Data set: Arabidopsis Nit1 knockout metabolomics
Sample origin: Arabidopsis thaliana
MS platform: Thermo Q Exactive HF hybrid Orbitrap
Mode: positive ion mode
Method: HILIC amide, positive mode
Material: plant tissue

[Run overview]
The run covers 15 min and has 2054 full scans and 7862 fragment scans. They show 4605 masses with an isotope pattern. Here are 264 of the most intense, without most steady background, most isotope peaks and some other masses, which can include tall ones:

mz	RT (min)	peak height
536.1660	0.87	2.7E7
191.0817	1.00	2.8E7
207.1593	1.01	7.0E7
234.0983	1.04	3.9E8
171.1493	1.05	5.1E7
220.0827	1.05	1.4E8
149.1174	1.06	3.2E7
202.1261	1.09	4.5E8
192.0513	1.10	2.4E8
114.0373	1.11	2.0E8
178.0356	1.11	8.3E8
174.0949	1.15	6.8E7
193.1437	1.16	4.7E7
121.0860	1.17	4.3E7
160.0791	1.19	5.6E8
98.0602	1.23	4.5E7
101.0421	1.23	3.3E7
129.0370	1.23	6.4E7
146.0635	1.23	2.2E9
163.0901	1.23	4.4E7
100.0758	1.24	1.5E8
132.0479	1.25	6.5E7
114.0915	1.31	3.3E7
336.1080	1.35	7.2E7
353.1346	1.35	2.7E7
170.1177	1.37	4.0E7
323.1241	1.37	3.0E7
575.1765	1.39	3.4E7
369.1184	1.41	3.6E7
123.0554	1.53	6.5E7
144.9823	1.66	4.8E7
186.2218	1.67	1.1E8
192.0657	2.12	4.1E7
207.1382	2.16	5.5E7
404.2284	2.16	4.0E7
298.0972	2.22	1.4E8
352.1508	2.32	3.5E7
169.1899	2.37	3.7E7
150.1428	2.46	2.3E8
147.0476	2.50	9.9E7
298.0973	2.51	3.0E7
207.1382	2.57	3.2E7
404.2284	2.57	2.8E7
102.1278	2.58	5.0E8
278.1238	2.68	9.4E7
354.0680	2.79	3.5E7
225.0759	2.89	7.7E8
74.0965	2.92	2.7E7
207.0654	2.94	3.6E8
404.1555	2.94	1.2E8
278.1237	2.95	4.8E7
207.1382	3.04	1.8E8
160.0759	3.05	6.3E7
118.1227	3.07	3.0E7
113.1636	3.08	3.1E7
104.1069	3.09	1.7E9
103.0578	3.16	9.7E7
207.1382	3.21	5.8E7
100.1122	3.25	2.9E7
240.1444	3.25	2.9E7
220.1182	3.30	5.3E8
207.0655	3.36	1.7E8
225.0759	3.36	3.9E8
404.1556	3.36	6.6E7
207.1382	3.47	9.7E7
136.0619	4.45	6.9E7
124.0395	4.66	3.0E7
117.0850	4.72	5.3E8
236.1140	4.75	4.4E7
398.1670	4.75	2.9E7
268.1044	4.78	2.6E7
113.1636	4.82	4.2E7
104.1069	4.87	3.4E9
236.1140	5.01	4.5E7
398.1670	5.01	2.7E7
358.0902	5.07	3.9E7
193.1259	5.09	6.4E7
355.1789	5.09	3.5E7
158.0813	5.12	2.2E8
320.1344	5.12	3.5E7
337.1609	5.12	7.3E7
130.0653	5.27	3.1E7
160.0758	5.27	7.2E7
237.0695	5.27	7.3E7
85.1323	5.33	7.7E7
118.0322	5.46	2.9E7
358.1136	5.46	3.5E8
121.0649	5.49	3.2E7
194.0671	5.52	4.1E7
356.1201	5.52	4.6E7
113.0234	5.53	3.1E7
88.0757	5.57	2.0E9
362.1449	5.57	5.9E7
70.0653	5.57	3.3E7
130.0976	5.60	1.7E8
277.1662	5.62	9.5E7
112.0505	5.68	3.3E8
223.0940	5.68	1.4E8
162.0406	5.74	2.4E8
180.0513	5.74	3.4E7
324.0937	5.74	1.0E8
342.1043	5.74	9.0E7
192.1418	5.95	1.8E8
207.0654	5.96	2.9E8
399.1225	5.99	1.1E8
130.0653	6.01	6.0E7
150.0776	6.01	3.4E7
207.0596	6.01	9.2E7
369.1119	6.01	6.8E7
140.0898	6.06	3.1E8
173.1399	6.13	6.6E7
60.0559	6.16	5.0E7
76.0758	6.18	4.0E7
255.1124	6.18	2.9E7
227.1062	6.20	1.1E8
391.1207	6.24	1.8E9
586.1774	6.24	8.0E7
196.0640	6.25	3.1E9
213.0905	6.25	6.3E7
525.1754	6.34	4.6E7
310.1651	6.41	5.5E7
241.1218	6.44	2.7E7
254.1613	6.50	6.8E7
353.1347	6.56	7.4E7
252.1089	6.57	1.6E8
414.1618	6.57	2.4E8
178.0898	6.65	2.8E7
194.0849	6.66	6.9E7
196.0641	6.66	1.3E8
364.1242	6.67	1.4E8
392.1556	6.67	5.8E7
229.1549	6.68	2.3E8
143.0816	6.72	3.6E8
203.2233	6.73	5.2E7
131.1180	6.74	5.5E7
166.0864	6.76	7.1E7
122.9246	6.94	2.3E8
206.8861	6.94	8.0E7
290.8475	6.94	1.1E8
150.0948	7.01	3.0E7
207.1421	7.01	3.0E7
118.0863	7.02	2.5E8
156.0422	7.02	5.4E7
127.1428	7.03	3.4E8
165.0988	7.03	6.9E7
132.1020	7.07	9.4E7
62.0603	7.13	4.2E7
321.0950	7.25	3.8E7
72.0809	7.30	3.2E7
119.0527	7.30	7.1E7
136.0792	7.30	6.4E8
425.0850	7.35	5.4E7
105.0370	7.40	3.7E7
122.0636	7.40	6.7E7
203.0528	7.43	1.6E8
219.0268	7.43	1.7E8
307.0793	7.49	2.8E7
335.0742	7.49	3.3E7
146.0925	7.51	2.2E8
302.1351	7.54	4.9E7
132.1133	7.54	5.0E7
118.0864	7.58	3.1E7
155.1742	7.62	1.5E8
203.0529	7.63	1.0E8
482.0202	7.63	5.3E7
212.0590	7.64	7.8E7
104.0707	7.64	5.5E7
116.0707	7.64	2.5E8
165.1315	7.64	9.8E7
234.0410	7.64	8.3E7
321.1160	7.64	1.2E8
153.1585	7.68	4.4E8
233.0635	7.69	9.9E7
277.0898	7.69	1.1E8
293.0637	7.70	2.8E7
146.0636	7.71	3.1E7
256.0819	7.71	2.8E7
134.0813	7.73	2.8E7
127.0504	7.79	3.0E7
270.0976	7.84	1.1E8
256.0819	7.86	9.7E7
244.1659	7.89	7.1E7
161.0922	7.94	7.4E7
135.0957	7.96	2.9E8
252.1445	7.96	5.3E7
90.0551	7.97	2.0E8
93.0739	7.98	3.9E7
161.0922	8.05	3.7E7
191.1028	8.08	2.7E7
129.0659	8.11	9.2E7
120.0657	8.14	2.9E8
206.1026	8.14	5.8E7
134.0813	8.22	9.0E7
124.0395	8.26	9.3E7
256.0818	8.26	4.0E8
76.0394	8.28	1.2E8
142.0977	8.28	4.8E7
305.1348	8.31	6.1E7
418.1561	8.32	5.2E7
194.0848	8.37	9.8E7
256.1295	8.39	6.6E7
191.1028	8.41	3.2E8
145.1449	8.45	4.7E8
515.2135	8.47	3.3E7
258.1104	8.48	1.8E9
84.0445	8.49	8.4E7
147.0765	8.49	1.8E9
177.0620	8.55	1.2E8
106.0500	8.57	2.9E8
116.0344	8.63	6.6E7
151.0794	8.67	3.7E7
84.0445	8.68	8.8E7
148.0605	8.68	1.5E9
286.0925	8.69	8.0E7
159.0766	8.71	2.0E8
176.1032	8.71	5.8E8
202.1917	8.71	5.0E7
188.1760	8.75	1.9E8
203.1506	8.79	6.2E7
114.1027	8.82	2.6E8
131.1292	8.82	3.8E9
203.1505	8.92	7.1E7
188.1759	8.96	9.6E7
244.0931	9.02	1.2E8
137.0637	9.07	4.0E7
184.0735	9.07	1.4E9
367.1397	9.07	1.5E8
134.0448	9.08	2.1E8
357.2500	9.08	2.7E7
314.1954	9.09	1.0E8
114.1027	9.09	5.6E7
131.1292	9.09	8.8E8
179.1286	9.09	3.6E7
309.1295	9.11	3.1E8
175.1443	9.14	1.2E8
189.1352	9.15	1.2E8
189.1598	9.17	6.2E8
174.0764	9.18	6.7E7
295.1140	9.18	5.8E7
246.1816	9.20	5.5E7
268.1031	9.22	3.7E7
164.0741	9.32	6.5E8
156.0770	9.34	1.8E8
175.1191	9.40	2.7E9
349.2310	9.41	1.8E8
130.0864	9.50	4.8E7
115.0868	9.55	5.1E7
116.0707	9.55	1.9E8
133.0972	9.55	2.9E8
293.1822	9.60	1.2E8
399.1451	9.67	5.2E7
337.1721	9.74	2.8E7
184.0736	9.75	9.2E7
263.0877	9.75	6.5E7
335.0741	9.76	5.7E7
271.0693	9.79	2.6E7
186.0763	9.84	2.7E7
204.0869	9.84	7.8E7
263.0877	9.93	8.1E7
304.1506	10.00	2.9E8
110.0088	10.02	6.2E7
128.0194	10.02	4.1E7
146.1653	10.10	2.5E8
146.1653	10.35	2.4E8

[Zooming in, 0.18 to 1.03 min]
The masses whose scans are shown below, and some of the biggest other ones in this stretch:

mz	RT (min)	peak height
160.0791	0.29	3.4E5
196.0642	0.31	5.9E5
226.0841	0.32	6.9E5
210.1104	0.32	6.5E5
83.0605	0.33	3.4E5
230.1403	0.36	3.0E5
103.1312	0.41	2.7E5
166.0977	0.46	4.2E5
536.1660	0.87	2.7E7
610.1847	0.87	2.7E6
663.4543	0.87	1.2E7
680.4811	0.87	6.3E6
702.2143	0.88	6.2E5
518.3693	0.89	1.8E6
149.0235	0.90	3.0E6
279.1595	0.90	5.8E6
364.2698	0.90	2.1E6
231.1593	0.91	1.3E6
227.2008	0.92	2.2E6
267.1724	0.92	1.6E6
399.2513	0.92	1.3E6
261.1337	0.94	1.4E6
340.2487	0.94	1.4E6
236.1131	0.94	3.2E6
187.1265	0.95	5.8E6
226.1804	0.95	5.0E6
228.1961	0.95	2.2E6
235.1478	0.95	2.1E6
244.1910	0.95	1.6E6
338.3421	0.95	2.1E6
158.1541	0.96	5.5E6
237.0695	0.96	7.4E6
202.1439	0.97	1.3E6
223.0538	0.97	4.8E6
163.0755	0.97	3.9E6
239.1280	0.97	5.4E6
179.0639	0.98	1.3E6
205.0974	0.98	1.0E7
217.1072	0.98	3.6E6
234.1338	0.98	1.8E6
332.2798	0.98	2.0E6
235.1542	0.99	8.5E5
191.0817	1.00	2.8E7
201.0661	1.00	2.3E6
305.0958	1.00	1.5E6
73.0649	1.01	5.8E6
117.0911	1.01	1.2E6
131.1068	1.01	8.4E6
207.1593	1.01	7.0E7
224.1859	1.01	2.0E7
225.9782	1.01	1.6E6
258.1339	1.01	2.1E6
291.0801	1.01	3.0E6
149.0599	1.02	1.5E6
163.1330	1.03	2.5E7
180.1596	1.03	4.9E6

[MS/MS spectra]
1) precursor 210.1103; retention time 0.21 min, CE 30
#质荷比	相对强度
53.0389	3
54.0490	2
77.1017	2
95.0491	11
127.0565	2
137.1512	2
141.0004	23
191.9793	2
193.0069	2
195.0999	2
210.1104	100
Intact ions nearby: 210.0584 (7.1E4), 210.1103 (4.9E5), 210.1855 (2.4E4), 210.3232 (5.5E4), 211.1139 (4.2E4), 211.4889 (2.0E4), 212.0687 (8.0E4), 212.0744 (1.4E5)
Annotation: Ion formula C9H17NNaO3+; adduct and structure open. Another ion of the same compound would help confirm this.

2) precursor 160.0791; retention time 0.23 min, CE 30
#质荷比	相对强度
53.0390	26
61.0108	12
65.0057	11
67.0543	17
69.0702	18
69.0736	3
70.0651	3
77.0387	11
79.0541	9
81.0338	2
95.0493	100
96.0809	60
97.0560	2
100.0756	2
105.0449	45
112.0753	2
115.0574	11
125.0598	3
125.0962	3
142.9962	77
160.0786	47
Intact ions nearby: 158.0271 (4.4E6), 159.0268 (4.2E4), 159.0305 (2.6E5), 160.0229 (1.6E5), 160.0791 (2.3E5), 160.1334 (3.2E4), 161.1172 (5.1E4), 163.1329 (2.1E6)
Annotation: [M+H]+ of C7H13NOS; a weak lead is 6-methylsulfinylhexanenitrile, C[S+]([O-])CCCCCC#N or something close to it. Confidence 0.51.
Candidates for C7H13NOS [M+H]+, with the chance of each: 6-methylsulfinylhexanenitrile, C[S+]([O-])CCCCCC#N (0.37); 6-(methylthio)hexanenitrile oxide, CSCCCCCC#[N+][O-] (0.07); none of these (0.56)
Assigned peaks: 53.0390 = C4H5+; 61.0108 = C2H5S+ (C5H9NO lost); 65.0057 = CH5OS+ (C6H9N lost); 67.0543 = C5H7+ (C2H7NOS lost); 69.0702 = C5H9+ (C2H5NOS lost); 77.0387 = C6H5+; 79.0541 = C6H7+; 95.0493 = C6H7O+; 96.0809 = C6H10N+ (CH4OS lost); 115.0574 = C6H11S+ (CH3NO lost); 160.0786 = C7H14NOS+ (precursor)

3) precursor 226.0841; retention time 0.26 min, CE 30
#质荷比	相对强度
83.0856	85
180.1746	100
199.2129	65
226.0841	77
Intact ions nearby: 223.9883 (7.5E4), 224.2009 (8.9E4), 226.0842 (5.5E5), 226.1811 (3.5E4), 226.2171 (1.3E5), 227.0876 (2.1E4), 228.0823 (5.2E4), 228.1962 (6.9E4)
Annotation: Ion formula C9H17KNO3+; adduct and structure open. Another ion of the same compound would help confirm this.

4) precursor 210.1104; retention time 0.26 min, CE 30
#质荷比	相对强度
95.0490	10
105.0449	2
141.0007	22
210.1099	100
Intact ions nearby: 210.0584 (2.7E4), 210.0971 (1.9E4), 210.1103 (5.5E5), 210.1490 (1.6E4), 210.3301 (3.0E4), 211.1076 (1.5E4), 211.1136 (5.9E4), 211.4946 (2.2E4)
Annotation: Ion formula C9H17NNaO3+; adduct and structure open. Another ion of the same compound would help confirm this.

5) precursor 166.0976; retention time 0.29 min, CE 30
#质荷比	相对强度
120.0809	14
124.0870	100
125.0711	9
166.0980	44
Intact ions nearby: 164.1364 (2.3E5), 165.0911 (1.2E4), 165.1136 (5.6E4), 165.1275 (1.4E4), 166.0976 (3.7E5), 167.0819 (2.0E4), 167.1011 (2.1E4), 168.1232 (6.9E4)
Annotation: Likely formula C8H11N3O ([M+H]+, ion C8H12N3O+). Confidence 0.86.
Assigned peaks: 124.0870 = C6H10N3+ (C2H2O lost); 125.0711 = C6H9N2O+ (C2H3N lost); 166.0980 = C8H12N3O+ (precursor)

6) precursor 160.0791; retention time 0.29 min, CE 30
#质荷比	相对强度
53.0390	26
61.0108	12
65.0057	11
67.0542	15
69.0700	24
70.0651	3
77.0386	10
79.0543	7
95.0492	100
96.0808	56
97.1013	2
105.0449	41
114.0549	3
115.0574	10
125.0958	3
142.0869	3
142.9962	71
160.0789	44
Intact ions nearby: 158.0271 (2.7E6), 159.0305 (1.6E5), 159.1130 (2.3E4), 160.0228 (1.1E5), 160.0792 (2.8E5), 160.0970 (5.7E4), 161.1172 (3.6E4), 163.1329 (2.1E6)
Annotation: [M+H]+ of C7H13NOS; a weak lead is 6-methylsulfinylhexanenitrile, C[S+]([O-])CCCCCC#N or something close to it. Confidence 0.51.
Candidates for C7H13NOS [M+H]+, with the chance of each: 6-methylsulfinylhexanenitrile, C[S+]([O-])CCCCCC#N (0.37); 6-(methylthio)hexanenitrile oxide, CSCCCCCC#[N+][O-] (0.07); none of these (0.56)
Assigned peaks: 53.0390 = C4H5+; 61.0108 = C2H5S+ (C5H9NO lost); 65.0057 = CH5OS+ (C6H9N lost); 67.0542 = C5H7+ (C2H7NOS lost); 69.0700 = C5H9+ (C2H5NOS lost); 77.0386 = C6H5+; 79.0543 = C6H7+; 95.0492 = C6H7O+; 96.0808 = C6H10N+ (CH4OS lost); 115.0574 = C6H11S+ (CH3NO lost); 160.0789 = C7H14NOS+ (precursor)

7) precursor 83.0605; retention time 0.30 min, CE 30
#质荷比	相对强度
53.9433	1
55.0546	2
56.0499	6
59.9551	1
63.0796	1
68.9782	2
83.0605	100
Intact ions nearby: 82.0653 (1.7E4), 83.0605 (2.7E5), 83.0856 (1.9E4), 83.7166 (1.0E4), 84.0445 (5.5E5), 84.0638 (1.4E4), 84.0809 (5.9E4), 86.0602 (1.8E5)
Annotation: Likely formula C4H6N2 ([M+H]+, ion C4H7N2+).

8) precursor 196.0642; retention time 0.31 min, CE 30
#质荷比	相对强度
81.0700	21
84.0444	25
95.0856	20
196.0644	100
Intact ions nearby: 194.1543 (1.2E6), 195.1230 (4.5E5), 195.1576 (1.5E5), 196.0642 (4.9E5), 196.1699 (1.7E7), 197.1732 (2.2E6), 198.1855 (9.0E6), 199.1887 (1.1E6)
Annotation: Likely MES, O=S(=O)(O)CCN1CCOCC1 (C6H13NO4S, [M+H]+). A better scan would help confirm this. Confidence 0.88. The spectrum may be mixed.
Candidates for C6H13NO4S [M+H]+, with the chance of each: MES, O=S(=O)(O)CCN1CCOCC1 (0.88); none of these (0.12)
Assigned peaks: 81.0700 = C6H9+; 84.0444 = C4H6NO+; 196.0644 = C6H14NO4S+ (precursor)

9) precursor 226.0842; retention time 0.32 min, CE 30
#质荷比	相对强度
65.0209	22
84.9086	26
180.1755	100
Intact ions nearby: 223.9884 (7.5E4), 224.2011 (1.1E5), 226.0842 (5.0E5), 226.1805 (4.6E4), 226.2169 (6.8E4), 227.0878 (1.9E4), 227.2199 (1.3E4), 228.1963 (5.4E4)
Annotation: Ion formula C9H17KNO3+; adduct and structure open. Another ion of the same compound would help confirm this.

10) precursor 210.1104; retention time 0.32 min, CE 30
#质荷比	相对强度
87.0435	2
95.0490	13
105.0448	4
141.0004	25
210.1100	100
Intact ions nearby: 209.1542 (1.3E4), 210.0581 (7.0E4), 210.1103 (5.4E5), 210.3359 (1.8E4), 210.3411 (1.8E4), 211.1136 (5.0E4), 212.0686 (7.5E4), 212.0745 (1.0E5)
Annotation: Ion formula C9H17NNaO3+; adduct and structure open. Another ion of the same compound would help confirm this.

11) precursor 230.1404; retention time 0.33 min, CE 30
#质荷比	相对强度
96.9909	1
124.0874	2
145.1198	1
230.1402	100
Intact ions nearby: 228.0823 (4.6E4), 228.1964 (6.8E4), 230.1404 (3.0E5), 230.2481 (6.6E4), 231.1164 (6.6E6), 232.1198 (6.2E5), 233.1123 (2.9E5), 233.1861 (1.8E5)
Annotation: Ion formula C12H16N5+; adduct and structure open. A better scan would help confirm this.

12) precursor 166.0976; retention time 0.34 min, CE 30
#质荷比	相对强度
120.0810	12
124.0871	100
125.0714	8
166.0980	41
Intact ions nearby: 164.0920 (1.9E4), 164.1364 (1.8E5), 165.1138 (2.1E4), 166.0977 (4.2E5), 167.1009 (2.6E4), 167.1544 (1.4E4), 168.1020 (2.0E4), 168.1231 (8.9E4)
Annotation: Likely formula C8H11N3O ([M+H]+, ion C8H12N3O+). Confidence 0.86.
Assigned peaks: 124.0871 = C6H10N3+ (C2H2O lost); 125.0714 = C6H9N2O+ (C2H3N lost); 166.0980 = C8H12N3O+ (precursor)

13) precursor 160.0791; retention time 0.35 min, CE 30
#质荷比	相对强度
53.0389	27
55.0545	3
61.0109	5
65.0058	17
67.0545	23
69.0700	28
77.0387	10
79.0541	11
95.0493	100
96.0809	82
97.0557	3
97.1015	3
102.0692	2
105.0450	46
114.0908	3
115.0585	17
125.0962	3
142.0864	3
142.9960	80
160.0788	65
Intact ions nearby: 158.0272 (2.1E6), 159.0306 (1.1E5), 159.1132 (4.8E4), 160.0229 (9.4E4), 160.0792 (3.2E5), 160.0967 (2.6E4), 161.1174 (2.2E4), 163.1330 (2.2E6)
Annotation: [M+H]+ of C7H13NOS; a weak lead is 6-methylsulfinylhexanenitrile, C[S+]([O-])CCCCCC#N or something close to it. Confidence 0.51.
Candidates for C7H13NOS [M+H]+, with the chance of each: 6-methylsulfinylhexanenitrile, C[S+]([O-])CCCCCC#N (0.37); 6-(methylthio)hexanenitrile oxide, CSCCCCCC#[N+][O-] (0.07); none of these (0.56)
Assigned peaks: 53.0389 = C4H5+; 61.0109 = C2H5S+ (C5H9NO lost); 65.0058 = CH5OS+ (C6H9N lost); 67.0545 = C5H7+ (C2H7NOS lost); 69.0700 = C5H9+ (C2H5NOS lost); 77.0387 = C6H5+; 79.0541 = C6H7+; 95.0493 = C6H7O+; 96.0809 = C6H10N+ (CH4OS lost); 115.0585 = C6H11S+ (CH3NO lost); 160.0788 = C7H14NOS+ (precursor)

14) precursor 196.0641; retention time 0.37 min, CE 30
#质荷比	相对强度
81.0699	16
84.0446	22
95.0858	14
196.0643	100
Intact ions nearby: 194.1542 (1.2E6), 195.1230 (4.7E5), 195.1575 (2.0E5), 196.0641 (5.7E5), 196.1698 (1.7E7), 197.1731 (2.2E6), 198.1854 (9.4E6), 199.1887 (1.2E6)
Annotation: Likely formula C6H13NO4S ([M+H]+, ion C6H14NO4S+). A better scan would help confirm this. Confidence 0.79. The spectrum may be mixed.
Candidates for C6H13NO4S [M+H]+, with the chance of each: MES, O=S(=O)(O)CCN1CCOCC1 (0.10); none of these (0.90)
Assigned peaks: 81.0699 = C6H9+; 84.0446 = C4H6NO+; 196.0643 = C6H14NO4S+ (precursor)

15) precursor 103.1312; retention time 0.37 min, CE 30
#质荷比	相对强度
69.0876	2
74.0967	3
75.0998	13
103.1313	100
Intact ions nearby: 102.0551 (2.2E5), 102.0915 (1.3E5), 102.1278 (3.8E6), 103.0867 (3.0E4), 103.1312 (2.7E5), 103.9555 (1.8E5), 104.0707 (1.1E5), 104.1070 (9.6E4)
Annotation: Ion formula C6H16N+; adduct and structure open. The selected precursor is its M+1 isotope peak.

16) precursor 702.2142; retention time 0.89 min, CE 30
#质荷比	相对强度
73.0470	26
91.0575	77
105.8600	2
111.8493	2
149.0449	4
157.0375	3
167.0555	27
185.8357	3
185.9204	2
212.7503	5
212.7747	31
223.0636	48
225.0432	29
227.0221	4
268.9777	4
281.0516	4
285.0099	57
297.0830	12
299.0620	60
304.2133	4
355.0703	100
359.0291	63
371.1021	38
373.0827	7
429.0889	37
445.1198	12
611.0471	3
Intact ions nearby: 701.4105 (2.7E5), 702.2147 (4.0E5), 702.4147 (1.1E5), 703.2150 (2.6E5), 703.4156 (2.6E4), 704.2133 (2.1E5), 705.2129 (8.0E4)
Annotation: Likely siloxane background ion. Confidence 0.95.

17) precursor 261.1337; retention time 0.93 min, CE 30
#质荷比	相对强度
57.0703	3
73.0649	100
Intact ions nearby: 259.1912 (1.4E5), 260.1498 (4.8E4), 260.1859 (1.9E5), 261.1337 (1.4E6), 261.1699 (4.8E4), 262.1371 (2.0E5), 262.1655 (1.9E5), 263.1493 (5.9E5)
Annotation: Tentative composition C12H21O6+. Confidence 0.89.
Assigned peaks: 73.0649 = C4H9O+

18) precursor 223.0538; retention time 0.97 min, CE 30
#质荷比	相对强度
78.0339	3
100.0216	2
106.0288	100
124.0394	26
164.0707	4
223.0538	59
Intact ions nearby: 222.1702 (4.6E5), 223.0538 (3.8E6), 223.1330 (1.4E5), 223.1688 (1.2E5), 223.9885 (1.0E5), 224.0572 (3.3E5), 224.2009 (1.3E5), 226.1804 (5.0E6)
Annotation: Likely formula C10H10N2O2S ([M+H]+, ion C10H11N2O2S+). Confidence 0.98.
Candidates for C10H10N2O2S [M+H]+, with the chance of each: 3-thiocyanatopropyl pyridine-3-carboxylate, N#CSCCCOC(=O)c1cccnc1 (0.21); O=C(OCCCN=C=S)c1cccnc1 (in silico) (0.15); none of these (0.64)
Assigned peaks: 106.0288 = C6H4NO+; 124.0394 = C6H6NO2+ (C4H5NS lost); 223.0538 = C10H11N2O2S+ (precursor)

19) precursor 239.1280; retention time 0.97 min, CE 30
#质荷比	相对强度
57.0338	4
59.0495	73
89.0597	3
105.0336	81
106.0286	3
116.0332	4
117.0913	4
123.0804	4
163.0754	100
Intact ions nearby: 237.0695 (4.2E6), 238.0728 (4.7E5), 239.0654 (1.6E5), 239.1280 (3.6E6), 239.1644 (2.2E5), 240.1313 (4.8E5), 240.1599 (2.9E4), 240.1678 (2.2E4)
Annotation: Likely formula C13H18O4 ([M+H]+, ion C13H19O4+). Confidence 0.97.
Candidates for C13H18O4 [M+H]+, with the chance of each: 2-[2-(2-methoxyethoxy)ethoxy]-1-phenylethanone, COCCOCCOCC(=O)c1ccccc1 (0.14); 1-(2-hydroxypropoxy)propan-2-yl benzoate, CC(O)COCC(C)OC(=O)c1ccccc1 (0.09); none of these (0.77)
Assigned peaks: 59.0495 = C3H7O+; 105.0336 = C7H5O+; 117.0913 = C6H13O2+; 163.0754 = C10H11O2+ (C3H8O2 lost)

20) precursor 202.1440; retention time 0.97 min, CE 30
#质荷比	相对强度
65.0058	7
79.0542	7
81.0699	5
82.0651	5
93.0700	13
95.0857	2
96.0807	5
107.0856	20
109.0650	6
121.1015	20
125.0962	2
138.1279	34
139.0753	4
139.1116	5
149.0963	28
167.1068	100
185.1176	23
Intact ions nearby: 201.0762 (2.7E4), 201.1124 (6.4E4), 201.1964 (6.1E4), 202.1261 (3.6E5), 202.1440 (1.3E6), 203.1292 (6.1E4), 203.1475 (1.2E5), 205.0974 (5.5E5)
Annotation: Ion formula C10H20NO3+; adduct and structure open. Confidence 1.00.
Assigned peaks: 79.0542 = C6H7+; 81.0699 = C6H9+; 93.0700 = C7H9+; 107.0856 = C8H11+; 109.0650 = C7H9O+; 121.1015 = C9H13+; 139.0753 = C8H11O2+; 139.1116 = C9H15O+ (CH5NO2 lost); 149.0963 = C10H13O+ (2 H2O + NH3 lost); 167.1068 = C10H15O2+ (H2O + NH3 lost); 185.1176 = C10H17O3+ (NH3 lost)

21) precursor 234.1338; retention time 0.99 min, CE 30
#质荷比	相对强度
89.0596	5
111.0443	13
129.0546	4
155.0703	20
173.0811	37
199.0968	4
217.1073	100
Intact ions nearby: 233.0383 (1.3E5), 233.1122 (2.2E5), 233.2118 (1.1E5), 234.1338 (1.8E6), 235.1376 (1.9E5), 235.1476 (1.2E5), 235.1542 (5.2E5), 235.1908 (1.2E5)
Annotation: Ion formula C10H20NO5+; adduct and structure open. Confidence 1.00.
Assigned peaks: 89.0596 = C4H9O2+; 111.0443 = C6H7O2+; 155.0703 = C8H11O3+; 173.0811 = C8H13O4+ (C2H7NO lost); 199.0968 = C10H15O4+ (H2O + NH3 lost); 217.1073 = C10H17O5+ (NH3 lost)

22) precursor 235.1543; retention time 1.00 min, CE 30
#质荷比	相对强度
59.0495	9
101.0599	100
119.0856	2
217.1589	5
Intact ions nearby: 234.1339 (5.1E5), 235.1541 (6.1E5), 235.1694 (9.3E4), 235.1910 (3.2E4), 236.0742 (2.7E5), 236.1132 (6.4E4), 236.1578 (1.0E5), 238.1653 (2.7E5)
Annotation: Likely formula C11H22O5 ([M+H]+, ion C11H23O5+). Confidence 0.97.
Assigned peaks: 59.0495 = C3H7O+; 101.0599 = C5H9O2+

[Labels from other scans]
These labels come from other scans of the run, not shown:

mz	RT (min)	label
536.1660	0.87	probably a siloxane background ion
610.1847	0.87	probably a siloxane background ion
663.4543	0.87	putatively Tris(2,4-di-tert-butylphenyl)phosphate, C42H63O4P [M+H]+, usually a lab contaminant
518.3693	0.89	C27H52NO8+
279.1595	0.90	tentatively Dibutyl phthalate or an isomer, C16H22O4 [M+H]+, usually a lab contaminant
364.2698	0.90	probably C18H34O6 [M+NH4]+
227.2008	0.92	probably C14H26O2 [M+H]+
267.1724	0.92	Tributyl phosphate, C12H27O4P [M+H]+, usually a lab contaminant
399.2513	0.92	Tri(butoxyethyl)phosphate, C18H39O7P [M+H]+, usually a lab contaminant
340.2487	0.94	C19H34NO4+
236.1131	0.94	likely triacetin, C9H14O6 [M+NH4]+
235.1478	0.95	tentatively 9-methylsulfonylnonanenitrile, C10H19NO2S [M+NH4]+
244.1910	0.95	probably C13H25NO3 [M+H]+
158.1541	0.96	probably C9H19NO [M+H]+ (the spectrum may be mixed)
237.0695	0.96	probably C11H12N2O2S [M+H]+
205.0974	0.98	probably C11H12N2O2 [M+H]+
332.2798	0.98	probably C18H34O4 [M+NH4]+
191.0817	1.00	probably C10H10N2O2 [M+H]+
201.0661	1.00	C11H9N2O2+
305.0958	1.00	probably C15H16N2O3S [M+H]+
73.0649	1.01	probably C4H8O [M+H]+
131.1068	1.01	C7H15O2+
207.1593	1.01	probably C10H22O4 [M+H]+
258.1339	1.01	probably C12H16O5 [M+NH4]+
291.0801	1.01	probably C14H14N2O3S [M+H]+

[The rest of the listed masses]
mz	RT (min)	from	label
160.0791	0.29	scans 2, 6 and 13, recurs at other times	tentatively 6-methylsulfinylhexanenitrile or an isomer, C7H13NOS [M+H]+ (perhaps background, or a peak's tail)
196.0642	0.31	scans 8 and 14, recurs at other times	likely MES, C6H13NO4S [M+H]+ (the spectrum may be mixed), usually a lab contaminant (perhaps background, or a peak's tail)
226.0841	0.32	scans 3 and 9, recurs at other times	probably C9H17KNO3+ (perhaps background, or a peak's tail)
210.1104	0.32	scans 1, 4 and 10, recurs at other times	probably C9H17NNaO3+ (perhaps background, or a peak's tail)
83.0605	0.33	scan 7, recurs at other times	probably C4H6N2 [M+H]+ (perhaps background, or a peak's tail)
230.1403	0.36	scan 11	probably C12H16N5+
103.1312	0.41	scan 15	perhaps an isotope peak of C6H16N+
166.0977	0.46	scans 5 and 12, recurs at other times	probably C8H11N3O [M+H]+ (perhaps background, or a peak's tail)
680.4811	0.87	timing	probably [M+NH4]+ of the molecule that gives 663.4543 (putatively Tris(2,4-di-tert-butylphenyl)phosphate), usually a lab contaminant
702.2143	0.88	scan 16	probably a siloxane background ion
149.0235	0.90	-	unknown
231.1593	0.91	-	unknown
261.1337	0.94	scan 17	tentatively C12H21O6+
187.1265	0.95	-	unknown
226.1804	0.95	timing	probably [M+H-H2O]+ of the molecule that gives 244.1910 (C13H25NO3)
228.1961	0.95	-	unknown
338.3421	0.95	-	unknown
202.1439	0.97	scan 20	C10H20NO3+
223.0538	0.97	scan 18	probably C10H10N2O2S [M+H]+
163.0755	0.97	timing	probably an in-source fragment of the molecule that gives 239.1280 (C13H18O4)
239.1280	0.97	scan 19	probably C13H18O4 [M+H]+
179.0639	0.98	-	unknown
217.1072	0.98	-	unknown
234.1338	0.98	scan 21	C10H20NO5+
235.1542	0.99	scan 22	probably C11H22O5 [M+H]+
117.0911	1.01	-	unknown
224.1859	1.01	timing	probably [M+NH4]+ of the molecule that gives 207.1593 (C10H22O4)
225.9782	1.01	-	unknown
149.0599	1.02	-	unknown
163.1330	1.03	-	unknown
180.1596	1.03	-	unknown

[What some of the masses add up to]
- At 0.87 min, 2 masses probably come from one molecule, putatively Tris(2,4-di-tert-butylphenyl)phosphate (C42H63O4P), usually a lab contaminant: 663.4543 [M+H]+ and 680.4811 [M+NH4]+.
- At 0.95 min, 2 masses probably come from one molecule, C13H25NO3: 244.1910 [M+H]+ and 226.1804 [M+H-H2O]+.
- At 0.97 min, 2 masses probably come from one molecule, C13H18O4: 239.1280 [M+H]+ and 163.0755 fragment.
- At 1.01 min, 2 masses probably come from one molecule, C10H22O4: 207.1593 [M+H]+ and 224.1859 [M+NH4]+.